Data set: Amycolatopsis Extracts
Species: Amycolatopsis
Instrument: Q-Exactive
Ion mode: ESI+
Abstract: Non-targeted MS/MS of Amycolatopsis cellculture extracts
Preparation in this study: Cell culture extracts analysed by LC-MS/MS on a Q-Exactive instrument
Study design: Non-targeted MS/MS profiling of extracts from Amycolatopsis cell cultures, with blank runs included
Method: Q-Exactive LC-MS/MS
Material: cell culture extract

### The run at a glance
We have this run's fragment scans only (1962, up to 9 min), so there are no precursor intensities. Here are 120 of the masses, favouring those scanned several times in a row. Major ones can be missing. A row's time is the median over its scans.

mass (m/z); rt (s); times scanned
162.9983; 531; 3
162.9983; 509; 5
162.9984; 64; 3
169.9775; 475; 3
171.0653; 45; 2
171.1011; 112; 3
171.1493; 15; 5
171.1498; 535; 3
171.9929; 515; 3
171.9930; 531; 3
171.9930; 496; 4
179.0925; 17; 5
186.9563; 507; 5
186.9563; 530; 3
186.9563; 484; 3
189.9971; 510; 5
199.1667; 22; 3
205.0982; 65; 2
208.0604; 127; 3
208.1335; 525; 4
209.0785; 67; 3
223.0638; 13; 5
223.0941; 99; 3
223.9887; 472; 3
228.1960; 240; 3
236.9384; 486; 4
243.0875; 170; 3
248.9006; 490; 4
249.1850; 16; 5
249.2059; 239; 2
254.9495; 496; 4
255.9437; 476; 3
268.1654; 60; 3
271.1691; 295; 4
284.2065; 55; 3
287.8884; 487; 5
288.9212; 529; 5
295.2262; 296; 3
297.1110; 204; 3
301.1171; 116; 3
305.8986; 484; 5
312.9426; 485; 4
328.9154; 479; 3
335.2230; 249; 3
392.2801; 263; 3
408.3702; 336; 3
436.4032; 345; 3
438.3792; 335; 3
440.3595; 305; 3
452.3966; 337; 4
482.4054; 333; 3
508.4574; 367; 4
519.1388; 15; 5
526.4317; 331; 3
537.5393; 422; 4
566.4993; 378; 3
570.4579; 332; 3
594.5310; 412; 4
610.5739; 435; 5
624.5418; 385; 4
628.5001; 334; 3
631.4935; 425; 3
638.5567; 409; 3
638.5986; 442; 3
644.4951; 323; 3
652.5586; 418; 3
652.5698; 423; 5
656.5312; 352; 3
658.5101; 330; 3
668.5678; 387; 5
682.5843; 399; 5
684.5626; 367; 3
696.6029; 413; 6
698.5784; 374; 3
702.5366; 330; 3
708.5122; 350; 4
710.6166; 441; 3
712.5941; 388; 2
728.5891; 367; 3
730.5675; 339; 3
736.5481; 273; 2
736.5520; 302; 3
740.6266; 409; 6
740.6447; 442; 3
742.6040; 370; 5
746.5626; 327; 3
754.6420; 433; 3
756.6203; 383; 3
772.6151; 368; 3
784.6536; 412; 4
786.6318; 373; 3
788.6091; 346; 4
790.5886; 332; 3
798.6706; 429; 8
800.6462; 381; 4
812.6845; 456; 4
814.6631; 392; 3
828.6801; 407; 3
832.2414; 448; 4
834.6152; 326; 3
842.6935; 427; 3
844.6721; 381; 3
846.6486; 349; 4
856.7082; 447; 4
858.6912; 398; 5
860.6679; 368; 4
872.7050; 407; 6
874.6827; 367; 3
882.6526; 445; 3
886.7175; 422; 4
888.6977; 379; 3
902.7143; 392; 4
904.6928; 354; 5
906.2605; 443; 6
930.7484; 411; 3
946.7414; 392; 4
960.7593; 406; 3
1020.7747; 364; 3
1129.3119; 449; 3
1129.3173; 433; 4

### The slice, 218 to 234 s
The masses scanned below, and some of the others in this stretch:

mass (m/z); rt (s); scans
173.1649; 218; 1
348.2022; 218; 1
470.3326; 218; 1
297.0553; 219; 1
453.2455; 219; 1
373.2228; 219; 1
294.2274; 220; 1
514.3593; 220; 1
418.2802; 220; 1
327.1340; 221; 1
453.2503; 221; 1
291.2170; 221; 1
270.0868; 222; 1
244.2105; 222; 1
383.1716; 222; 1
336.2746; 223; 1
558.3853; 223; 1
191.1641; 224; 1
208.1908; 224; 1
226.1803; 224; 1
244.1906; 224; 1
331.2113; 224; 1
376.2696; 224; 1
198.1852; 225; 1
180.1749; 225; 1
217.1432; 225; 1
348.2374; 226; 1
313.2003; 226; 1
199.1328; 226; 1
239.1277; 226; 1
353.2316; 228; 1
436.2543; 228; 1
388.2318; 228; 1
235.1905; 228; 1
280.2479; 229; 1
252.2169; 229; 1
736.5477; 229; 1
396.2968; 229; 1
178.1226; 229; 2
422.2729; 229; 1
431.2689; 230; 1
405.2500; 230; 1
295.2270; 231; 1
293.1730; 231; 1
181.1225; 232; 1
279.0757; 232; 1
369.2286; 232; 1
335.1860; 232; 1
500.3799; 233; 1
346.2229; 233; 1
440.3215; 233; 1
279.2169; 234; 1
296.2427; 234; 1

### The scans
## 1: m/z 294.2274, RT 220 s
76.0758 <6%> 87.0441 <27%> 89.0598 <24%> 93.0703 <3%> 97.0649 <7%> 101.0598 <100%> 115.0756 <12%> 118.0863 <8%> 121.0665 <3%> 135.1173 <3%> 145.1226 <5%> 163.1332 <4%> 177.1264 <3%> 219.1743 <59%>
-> Likely formula C14H28O5 ([M+NH4]+, ion C14H32NO5+). A better scan would help confirm this.
Annotated peaks:
- 87.0441 C4H7O2+
- 89.0598 C4H9O2+
- 97.0649 C6H9O+
- 101.0598 C5H9O2+
- 115.0756 C6H11O2+
- 145.1226 C8H17O2+
Ranked candidates for C14H28O5 [M+NH4]+:
- 1-[2-[2-[2-(2-ethenoxyethoxy)ethoxy]ethoxy]ethoxy]butane, C=COCCOCCOCCOCCOCCCC, p=0.44
- not listed, p=0.56

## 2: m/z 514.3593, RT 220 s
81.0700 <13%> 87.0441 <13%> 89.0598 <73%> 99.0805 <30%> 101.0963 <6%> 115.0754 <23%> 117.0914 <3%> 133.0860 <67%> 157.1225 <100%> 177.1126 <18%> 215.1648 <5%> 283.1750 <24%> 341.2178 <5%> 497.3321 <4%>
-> Candidate ion formulas, none certain: C24H52NO10+, score 0.57. Top candidate: [M+NH4]+ of C24H48O10. Assuming C24H52NO10+: fragments: 497.3321 C24H49O10+, 341.2178 C15H33O8+, 283.1750 C12H27O7+, 215.1648 C12H23O3+, 177.1126 C8H17O4+, 157.1225 C9H17O2+, 133.0860 C6H13O3+, 115.0754 C6H11O2+, 101.0963 C6H13O+, 99.0805 C6H11O+, 89.0598 C4H9O2+, 87.0441 C4H7O2+, 81.0700 C6H9+.

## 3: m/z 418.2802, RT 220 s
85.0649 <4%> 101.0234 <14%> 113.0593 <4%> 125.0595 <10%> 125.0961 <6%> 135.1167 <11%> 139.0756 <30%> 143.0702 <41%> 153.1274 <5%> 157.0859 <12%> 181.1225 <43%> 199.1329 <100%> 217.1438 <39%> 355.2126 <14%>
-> Tentatively Bonactin, CCC(O)CC1CCC(C(C)C(=O)OC(C)CC2CCC(C(C)C(=O)O)O2)O1 (C21H36O7, [M+NH4]+).
Annotated peaks:
- 85.0649 C5H9O+
- 101.0234 C4H5O3+
- 113.0593 C6H9O2+
- 125.0595 C7H9O2+
- 125.0961 C8H13O+
- 135.1167 C10H15+
- 139.0756 C8H11O2+
- 143.0702 C7H11O3+
- 153.1274 C10H17O+
- 157.0859 C8H13O3+
- 181.1225 C11H17O2+
- 199.1329 C11H19O3+
- 217.1438 C11H21O4+
- 355.2126 C19H31O6+
Ranked candidates for C21H36O7 [M+NH4]+:
- Bonactin, CCC(O)CC1CCC(C(C)C(=O)OC(C)CC2CCC(C(C)C(=O)O)O2)O1, p=0.52
- Feigrisolide C, CCC(O)CC1CCC(O)C(C)C(=O)OC(C)CC2CCC(O2)C(C)C(=O)O1, p=0.15
- homononactyl nonactate, CCC(CC1CCC(C(C)C(=O)O)O1)OC(=O)C(C)C1CCC(CC(C)O)O1, p=0.08
- not listed, p=0.25

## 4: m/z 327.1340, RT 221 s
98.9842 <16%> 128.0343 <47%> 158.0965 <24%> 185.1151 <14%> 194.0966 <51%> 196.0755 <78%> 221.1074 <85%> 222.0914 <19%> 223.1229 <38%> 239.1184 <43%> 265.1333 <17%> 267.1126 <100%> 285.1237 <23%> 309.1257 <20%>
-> Likely formula C18H18N2O4 ([M+H]+, ion C18H19N2O4+).
Annotated peaks:
- 128.0343 C5H6NO3+
- 158.0965 C11H12N+
- 194.0966 C14H12N+
- 196.0755 C13H10NO+
- 221.1074 C15H13N2+
- 222.0914 C15H12NO+
- 223.1229 C15H15N2+
- 239.1184 C15H15N2O+
- 265.1333 C17H17N2O+
- 267.1126 C16H15N2O2+
- 285.1237 C16H17N2O3+
- 309.1257 C18H17N2O3+

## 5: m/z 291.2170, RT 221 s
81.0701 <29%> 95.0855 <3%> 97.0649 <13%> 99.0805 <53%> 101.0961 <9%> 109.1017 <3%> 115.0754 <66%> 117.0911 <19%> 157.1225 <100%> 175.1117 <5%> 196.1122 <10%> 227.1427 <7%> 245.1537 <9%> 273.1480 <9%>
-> Likely formula C15H30O5 ([M+H]+, ion C15H31O5+).
Annotated peaks:
- 81.0701 C6H9+
- 97.0649 C6H9O+
- 99.0805 C6H11O+
- 101.0961 C6H13O+
- 115.0754 C6H11O2+
- 117.0911 C6H13O2+
- 157.1225 C9H17O2+
- 175.1117 C12H15O+

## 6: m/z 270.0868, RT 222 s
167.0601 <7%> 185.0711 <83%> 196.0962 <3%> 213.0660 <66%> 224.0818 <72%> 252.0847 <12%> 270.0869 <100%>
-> Likely formula C14H11N3O3 ([M+H]+, ion C14H12N3O3+). Class: Carboxylic acids and derivatives.
Annotated peaks:
- 167.0601 C11H7N2+
- 185.0711 C11H9N2O+
- 213.0660 C12H9N2O2+
- 224.0818 C13H10N3O+
- 270.0869 C14H12N3O3+ precursor
Ranked candidates for C14H11N3O3 [M+H]+:
- O=C(O)CNC(=O)c1nccc2c1[nH]c1ccccc12 (in silico), p=0.13
- O=C(O)CNC(=O)c1cc2c(cn1)[nH]c1ccccc12 (in silico), p=0.07
- not listed, p=0.80

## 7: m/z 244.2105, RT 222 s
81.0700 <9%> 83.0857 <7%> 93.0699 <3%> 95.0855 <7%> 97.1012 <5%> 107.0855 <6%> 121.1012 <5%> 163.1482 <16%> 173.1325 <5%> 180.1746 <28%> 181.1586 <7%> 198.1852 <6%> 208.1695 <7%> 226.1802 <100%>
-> Low-mass fragments fit 97.1012 C7H13+, 83.0857 C6H11+.

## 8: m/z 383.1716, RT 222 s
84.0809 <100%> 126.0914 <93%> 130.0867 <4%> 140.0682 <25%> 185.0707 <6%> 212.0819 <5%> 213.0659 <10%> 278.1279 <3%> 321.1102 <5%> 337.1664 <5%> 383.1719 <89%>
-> Likely formula C20H22N4O4 ([M+H]+, ion C20H23N4O4+).
Annotated peaks:
- 84.0809 C5H10N+
- 126.0914 C7H12NO+
- 185.0707 C11H9N2O+
- 212.0819 C12H10N3O+
- 213.0659 C12H9N2O2+
- 337.1664 C19H21N4O2+
- 383.1719 C20H23N4O4+ precursor

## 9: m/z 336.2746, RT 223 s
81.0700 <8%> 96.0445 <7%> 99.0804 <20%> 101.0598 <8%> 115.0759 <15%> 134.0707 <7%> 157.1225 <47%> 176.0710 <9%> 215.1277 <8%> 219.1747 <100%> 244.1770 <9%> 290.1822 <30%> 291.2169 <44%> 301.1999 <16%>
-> Candidate ion formulas, none certain: C17H38NO5+, score 0.31. Neutral losses: C2H7N to 291.2169. Low-mass fragments fit 134.0707 C7H8N3+, 115.0759 C6H11O2+, 81.0700 C6H9+.

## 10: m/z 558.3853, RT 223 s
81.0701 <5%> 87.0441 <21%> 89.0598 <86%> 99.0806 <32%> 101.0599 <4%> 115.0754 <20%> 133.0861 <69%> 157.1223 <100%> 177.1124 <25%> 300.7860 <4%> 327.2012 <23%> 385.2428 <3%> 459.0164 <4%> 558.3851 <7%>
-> Candidate ion formulas, none certain: C26H56NO11+, score 0.42. Low-mass fragments fit 89.0598 C4H9O2+, 87.0441 C4H7O2+.

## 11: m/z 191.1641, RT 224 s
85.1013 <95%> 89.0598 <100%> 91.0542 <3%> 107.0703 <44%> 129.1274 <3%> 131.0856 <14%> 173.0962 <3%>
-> Likely formula C10H22O3 ([M+H]+, ion C10H23O3+).
Annotated peaks:
- 85.1013 C6H13+
- 89.0598 C4H9O2+
- 107.0703 C4H11O3+
Ranked candidates for C10H22O3 [M+H]+:
- 2-[2-(4-methylpentoxy)ethoxy]ethanol, CC(C)CCCOCCOCCO, p=0.07
- 2-[2-(Hexyloxy)ethoxy]ethanol, CCCCCCOCCOCCO, p=0.06
- not listed, p=0.87

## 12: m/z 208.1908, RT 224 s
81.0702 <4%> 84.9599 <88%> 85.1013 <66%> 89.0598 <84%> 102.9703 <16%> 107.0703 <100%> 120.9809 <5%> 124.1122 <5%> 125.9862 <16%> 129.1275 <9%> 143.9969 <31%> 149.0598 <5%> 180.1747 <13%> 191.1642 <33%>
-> Comes out with scan 11, and the two masses fit one molecule, C10H22O3, as [M+H]+ there and [M+NH4]+ here. Tentatively 2-[2-(Hexyloxy)ethoxy]ethanol, CCCCCCOCCOCCO (C10H22O3, [M+NH4]+). Class: Organooxygen compounds.
Annotated peaks:
- 81.0702 C6H9+
- 85.1013 C6H13+
- 89.0598 C4H9O2+
- 107.0703 C4H11O3+
- 129.1275 C8H17O+
- 191.1642 C10H23O3+
Ranked candidates for C10H22O3 [M+NH4]+:
- 2-[2-(Hexyloxy)ethoxy]ethanol, CCCCCCOCCOCCO, p=0.67
- 2-[2-(4-methylpentoxy)ethoxy]ethanol, CC(C)CCCOCCOCCO, p=0.04
- not listed, p=0.29

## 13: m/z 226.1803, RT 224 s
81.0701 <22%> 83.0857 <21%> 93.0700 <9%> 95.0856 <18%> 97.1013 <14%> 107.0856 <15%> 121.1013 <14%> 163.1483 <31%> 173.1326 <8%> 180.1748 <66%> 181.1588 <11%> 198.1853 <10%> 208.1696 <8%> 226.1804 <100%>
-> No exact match. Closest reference: Brassylic acid, O=C(O)CCCCCCCCCCCC(=O)O ([M+H-H2O]+ 227.1642), shifted by -0.9840 (+HN -O). That gives C13H24NO2+. Most simply O replaced by NH (such as acid to amide), position undetermined. The link is tentative.
Annotated peaks:
- 81.0701 C6H9+
- 83.0857 C6H11+
- 93.0700 C7H9+
- 95.0856 C7H11+
- 97.1013 C7H13+
- 107.0856 C8H11+
- 121.1013 C9H13+
- 163.1483 C12H19+
- 173.1326 C13H17+
- 180.1748 C12H22N+
- 181.1588 C12H21O+
- 208.1696 C13H22NO+
- 226.1804 C13H24NO2+ precursor

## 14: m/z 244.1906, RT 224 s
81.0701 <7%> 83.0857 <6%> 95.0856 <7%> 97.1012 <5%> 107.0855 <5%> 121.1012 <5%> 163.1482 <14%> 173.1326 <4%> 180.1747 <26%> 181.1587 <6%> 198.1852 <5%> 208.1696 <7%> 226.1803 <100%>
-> Likely formula C13H25NO3 ([M+H]+, ion C13H26NO3+). Class: Fatty Acyls.
Annotated peaks:
- 81.0701 C6H9+
- 83.0857 C6H11+
- 95.0856 C7H11+
- 97.1012 C7H13+
- 107.0855 C8H11+
- 121.1012 C9H13+
- 163.1482 C12H19+
- 173.1326 C13H17+
- 180.1747 C12H22N+
- 181.1587 C12H21O+
- 198.1852 C12H24NO+
- 208.1696 C13H22NO+
- 226.1803 C13H24NO2+
Ranked candidates for C13H25NO3 [M+H]+:
- 13-amino-13-oxotridecanoic acid, NC(=O)CCCCCCCCCCCC(=O)O (in silico), p=0.21
- not listed, p=0.79

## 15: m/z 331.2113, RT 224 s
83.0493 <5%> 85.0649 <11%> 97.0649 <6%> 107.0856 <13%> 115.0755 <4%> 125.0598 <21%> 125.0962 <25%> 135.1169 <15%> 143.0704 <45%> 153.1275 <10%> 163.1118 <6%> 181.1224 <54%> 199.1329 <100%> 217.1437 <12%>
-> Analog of Bonactin (CCC(O)CC1CCC(C(C)C(=O)OC(C)CC2CCC(C(C)C(=O)O)O2)O1); mass difference -70.0419, -C4H6O. That gives C17H30O6 ([M+H]+). The scaffold is a hypothesis.
Annotated peaks:
- 83.0493 C5H7O+
- 85.0649 C5H9O+
- 97.0649 C6H9O+
- 107.0856 C8H11+
- 115.0755 C6H11O2+
- 125.0598 C7H9O2+
- 125.0962 C8H13O+
- 135.1169 C10H15+
- 143.0704 C7H11O3+
- 153.1275 C10H17O+
- 163.1118 C11H15O+
- 181.1224 C11H17O2+
- 199.1329 C11H19O3+
- 217.1437 C11H21O4+

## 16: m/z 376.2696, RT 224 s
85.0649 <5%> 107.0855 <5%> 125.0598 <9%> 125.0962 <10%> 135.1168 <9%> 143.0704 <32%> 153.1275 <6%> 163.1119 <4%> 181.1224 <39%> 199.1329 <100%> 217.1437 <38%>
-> Likely formula C19H34O6 ([M+NH4]+, ion C19H38NO6+).
Annotated peaks:
- 85.0649 C5H9O+
- 107.0855 C8H11+
- 125.0598 C7H9O2+
- 125.0962 C8H13O+
- 135.1168 C10H15+
- 143.0704 C7H11O3+
- 153.1275 C10H17O+
- 181.1224 C11H17O2+
- 199.1329 C11H19O3+
- 217.1437 C11H21O4+

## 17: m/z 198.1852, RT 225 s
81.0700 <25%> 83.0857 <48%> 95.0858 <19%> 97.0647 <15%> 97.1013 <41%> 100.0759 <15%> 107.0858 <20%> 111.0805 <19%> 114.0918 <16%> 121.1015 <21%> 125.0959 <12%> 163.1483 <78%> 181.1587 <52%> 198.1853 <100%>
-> The ion is C12H24NO+.
Annotated peaks:
- 81.0700 C6H9+
- 83.0857 C6H11+
- 95.0858 C7H11+
- 97.0647 C6H9O+
- 97.1013 C7H13+
- 100.0759 C5H10NO+
- 107.0858 C8H11+
- 111.0805 C7H11O+
- 114.0918 C6H12NO+
- 121.1015 C9H13+
- 125.0959 C8H13O+
- 163.1483 C12H19+
- 181.1587 C12H21O+
- 198.1853 C12H24NO+ precursor

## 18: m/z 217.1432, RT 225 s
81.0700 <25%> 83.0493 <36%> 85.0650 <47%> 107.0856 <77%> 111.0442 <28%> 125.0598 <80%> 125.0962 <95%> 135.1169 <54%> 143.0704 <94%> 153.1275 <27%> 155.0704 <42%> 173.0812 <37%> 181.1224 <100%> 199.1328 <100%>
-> The ion is C11H21O4+. Class: Oxolanes.
Annotated peaks:
- 81.0700 C6H9+
- 83.0493 C5H7O+
- 85.0650 C5H9O+
- 107.0856 C8H11+
- 111.0442 C6H7O2+
- 125.0962 C8H13O+
- 135.1169 C10H15+
- 143.0704 C7H11O3+
- 153.1275 C10H17O+
- 155.0704 C8H11O3+
- 173.0812 C8H13O4+
- 181.1224 C11H17O2+
- 199.1328 C11H19O3+

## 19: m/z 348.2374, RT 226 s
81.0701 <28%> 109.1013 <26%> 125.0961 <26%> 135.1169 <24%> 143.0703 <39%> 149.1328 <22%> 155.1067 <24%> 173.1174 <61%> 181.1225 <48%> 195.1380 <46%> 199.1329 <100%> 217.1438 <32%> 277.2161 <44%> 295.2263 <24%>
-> Elutes with scan 15, and the two masses fit one molecule, C17H30O6, as [M+H]+ there and [M+NH4]+ here. So this ion is probably C17H34NO6+.
Annotated peaks:
- 81.0701 C6H9+
- 109.1013 C8H13+
- 125.0961 C8H13O+
- 135.1169 C10H15+
- 143.0703 C7H11O3+
- 149.1328 C11H17+
- 155.1067 C9H15O2+
- 173.1174 C9H17O3+
- 181.1225 C11H17O2+
- 199.1329 C11H19O3+
- 217.1438 C11H21O4+

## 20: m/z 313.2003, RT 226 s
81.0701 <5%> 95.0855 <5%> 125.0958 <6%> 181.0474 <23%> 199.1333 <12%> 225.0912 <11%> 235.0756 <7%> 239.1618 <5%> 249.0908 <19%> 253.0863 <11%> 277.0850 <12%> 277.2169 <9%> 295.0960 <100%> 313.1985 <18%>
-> Elutes with scan 5, and the two masses fit one molecule, C15H30O5, as [M+H]+ there and [M+Na]+ here. Going by this scan only: Ion formula probably C17H29O5+. Another ion of the same compound would help confirm this. Some main peaks are unassigned, so the spectrum may be mixed.

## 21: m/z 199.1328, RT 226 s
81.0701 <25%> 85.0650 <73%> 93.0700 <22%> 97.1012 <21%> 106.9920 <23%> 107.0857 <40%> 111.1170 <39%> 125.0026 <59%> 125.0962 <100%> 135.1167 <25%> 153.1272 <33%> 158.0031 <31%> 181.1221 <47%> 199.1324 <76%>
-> The ion is C11H19O3+.
Annotated peaks:
- 81.0701 C6H9+
- 85.0650 C5H9O+
- 93.0700 C7H9+
- 97.1012 C7H13+
- 107.0857 C8H11+
- 111.1170 C8H15+
- 125.0962 C8H13O+
- 135.1167 C10H15+
- 153.1272 C10H17O+
- 181.1221 C11H17O2+
- 199.1324 C11H19O3+ precursor

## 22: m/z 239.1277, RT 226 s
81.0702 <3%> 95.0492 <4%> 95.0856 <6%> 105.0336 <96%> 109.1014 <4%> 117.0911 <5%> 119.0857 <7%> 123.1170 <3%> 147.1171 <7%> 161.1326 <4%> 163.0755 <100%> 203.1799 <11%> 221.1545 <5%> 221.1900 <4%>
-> Likely formula C13H18O4 ([M+H]+, ion C13H19O4+).
Annotated peaks:
- 95.0856 C7H11+
- 105.0336 C7H5O+
- 117.0911 C6H13O2+
- 119.0857 C9H11+
- 147.1171 C11H15+
- 163.0755 C10H11O2+

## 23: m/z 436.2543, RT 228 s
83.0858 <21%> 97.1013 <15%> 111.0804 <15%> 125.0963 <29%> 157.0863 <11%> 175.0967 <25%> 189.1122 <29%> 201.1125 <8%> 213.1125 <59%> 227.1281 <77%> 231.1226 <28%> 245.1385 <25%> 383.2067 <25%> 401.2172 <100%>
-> Ion formula probably C20H38NO9+.
Annotated peaks:
- 83.0858 C6H11+
- 97.1013 C7H13+
- 111.0804 C7H11O+
- 125.0963 C8H13O+
- 157.0863 C8H13O3+
- 175.0967 C8H15O4+
- 189.1122 C9H17O4+
- 201.1125 C10H17O4+
- 213.1125 C11H17O4+
- 227.1281 C12H19O4+
- 231.1226 C11H19O5+
- 245.1385 C12H21O5+
- 383.2067 C20H31O7+
- 401.2172 C20H33O8+

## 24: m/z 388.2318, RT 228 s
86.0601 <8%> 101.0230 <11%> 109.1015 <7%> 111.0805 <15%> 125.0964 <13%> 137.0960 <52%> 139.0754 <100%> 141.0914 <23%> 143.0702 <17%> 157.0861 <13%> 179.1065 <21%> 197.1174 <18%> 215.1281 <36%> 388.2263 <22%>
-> Candidate ion formulas, none certain: C19H34NO7+, score 0.38. Low-mass fragments fit 109.1015 C8H13+, 101.0230 C4H5O3+, 86.0601 C4H8NO+.

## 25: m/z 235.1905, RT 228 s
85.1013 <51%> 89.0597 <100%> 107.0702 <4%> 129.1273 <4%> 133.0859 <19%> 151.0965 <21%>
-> The ion is C12H27O4+. Class: Organooxygen compounds.
Annotated peaks:
- 85.1013 C6H13+
- 89.0597 C4H9O2+
- 133.0859 C6H13O3+
- 151.0965 C6H15O4+

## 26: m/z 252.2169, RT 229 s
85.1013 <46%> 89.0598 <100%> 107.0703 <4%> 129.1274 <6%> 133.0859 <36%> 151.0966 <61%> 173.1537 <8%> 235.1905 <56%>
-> Likely formula C12H26O4 ([M+NH4]+, ion C12H30NO4+). Class: Organooxygen compounds.
Annotated peaks:
- 85.1013 C6H13+
- 89.0598 C4H9O2+
- 107.0703 C4H11O3+
- 129.1274 C8H17O+
- 133.0859 C6H13O3+
- 151.0966 C6H15O4+
- 173.1537 C10H21O2+
- 235.1905 C12H27O4+

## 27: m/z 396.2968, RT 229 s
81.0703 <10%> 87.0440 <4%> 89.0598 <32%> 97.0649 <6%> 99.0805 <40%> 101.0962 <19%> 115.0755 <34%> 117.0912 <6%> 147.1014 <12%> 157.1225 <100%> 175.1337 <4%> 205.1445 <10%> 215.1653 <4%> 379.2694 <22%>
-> Best formula C20H37N5O3 as [M+H]+; not identified further.
Annotated peaks:
- 81.0703 C6H9+
- 87.0440 C4H7O2+
- 97.0649 C6H9O+
- 99.0805 C6H11O+
- 101.0962 C6H13O+
- 115.0755 C6H11O2+
- 117.0912 C6H13O2+
- 147.1014 C7H15O3+
- 157.1225 C9H17O2+
- 205.1445 C11H17N4+
- 215.1653 C12H23O3+
- 379.2694 C20H35N4O3+

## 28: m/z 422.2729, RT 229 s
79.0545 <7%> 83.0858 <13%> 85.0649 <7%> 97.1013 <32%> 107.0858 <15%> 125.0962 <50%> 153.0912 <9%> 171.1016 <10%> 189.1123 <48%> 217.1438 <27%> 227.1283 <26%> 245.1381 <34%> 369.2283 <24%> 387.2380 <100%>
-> Candidate ion formulas, none certain: C20H40NO8+, score 0.26. Low-mass fragments fit 107.0858 C8H11+, 97.1013 C7H13+, 83.0858 C6H11+, 79.0545 C6H7+.

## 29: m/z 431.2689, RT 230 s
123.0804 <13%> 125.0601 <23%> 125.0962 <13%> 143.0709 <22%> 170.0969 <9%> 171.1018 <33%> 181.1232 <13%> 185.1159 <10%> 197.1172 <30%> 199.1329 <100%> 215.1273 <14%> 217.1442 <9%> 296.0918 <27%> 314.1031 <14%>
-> Low-mass fragments fit 170.0969 C12H12N+, 143.0709 C7H11O3+, 125.0601 C7H9O2+.

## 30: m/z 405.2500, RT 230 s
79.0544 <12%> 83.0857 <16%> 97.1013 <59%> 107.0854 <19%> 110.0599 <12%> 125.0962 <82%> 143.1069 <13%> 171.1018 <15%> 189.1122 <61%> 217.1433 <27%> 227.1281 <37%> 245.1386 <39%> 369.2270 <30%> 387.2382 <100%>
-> Ion formula probably C20H37O8+.
Annotated peaks:
- 79.0544 C6H7+
- 83.0857 C6H11+
- 97.1013 C7H13+
- 107.0854 C8H11+
- 125.0962 C8H13O+
- 143.1069 C8H15O2+
- 171.1018 C9H15O3+
- 189.1122 C9H17O4+
- 217.1433 C11H21O4+
- 227.1281 C12H19O4+
- 245.1386 C12H21O5+
- 369.2270 C20H33O6+
- 387.2382 C20H35O7+

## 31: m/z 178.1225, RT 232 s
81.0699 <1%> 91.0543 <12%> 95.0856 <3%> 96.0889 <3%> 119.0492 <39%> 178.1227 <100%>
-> The ion is C11H16NO+.
Annotated peaks:
- 91.0543 C7H7+
- 95.0856 C7H11+
- 119.0492 C8H7O+
- 178.1227 C11H16NO+ precursor

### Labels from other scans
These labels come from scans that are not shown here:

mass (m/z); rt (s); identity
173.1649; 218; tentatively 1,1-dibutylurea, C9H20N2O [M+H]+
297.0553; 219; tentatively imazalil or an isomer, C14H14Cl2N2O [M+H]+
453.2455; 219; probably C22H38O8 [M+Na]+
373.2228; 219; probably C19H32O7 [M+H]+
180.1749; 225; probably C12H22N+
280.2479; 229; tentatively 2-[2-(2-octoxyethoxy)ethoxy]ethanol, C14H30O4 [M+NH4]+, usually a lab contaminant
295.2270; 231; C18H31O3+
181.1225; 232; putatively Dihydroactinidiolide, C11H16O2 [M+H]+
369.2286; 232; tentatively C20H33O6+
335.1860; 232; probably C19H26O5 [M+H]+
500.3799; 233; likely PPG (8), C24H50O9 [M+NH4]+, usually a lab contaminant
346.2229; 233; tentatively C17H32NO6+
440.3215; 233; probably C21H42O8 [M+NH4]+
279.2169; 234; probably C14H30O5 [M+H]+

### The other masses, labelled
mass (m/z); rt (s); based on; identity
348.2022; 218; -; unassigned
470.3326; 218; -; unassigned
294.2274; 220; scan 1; probably C14H28O5 [M+NH4]+
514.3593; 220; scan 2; unassigned
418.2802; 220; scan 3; tentatively Bonactin, C21H36O7 [M+NH4]+
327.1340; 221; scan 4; probably C18H18N2O4 [M+H]+
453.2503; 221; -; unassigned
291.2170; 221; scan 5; probably C15H30O5 [M+H]+
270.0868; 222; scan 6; probably C14H11N3O3 [M+H]+
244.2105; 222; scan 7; unassigned
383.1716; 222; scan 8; probably C20H22N4O4 [M+H]+
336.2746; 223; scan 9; unassigned
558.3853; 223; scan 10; unassigned
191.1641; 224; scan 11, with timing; probably [M+H]+ of the molecule that gives 208.1908 (tentatively 2-[2-(Hexyloxy)ethoxy]ethanol), usually a lab contaminant
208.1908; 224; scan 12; tentatively 2-[2-(Hexyloxy)ethoxy]ethanol, C10H22O3 [M+NH4]+, usually a lab contaminant
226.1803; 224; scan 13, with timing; probably [M+H-H2O]+ of the molecule that gives 244.1906 (C13H25NO3)
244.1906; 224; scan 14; probably C13H25NO3 [M+H]+
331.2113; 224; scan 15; probably C17H30O6 [M+H]+
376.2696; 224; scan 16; probably C19H34O6 [M+NH4]+
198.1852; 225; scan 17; C12H24NO+
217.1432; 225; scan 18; C11H21O4+
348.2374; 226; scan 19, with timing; probably [M+NH4]+ of the molecule that gives 331.2113 (C17H30O6)
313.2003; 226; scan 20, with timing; tentatively C17H29O5+ (the spectrum may be mixed), though it may just be [M+Na]+ of the molecule that gives 291.2170 (C15H30O5)
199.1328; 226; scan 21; C11H19O3+
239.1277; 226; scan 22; probably C13H18O4 [M+H]+
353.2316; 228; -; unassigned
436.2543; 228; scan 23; tentatively C20H38NO9+
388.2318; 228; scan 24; unassigned
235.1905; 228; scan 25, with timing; probably [M+H]+ of the molecule that gives 252.2169 (C12H26O4)
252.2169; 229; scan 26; probably C12H26O4 [M+NH4]+
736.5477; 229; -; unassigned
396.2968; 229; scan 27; probably C20H37N5O3 [M+H]+
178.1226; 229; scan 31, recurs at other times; C11H16NO+ (perhaps background, or a peak's tail)
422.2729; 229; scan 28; unassigned
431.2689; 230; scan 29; unassigned
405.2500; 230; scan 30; tentatively C20H37O8+
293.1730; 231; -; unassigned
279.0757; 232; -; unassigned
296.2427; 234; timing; probably [M+NH4]+ of the molecule that gives 279.2169 (C14H30O5)

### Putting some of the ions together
- At 224 s, 2 masses probably come from one molecule, tentatively 2-[2-(Hexyloxy)ethoxy]ethanol (C10H22O3), usually a lab contaminant: 208.1908 [M+NH4]+ and 191.1641 [M+H]+.
- At 224 s, 2 masses probably come from one molecule, C13H25NO3: 244.1906 [M+H]+ and 226.1803 [M+H-H2O]+.
- At 224 s, 2 masses probably come from one molecule, C17H30O6: 331.2113 [M+H]+ and 348.2374 [M+NH4]+.
- At 229 s, 2 masses probably come from one molecule, C12H26O4: 252.2169 [M+NH4]+ and 235.1905 [M+H]+.
- At 234 s, 2 masses probably come from one molecule, C14H30O5: 279.2169 [M+H]+ and 296.2427 [M+NH4]+.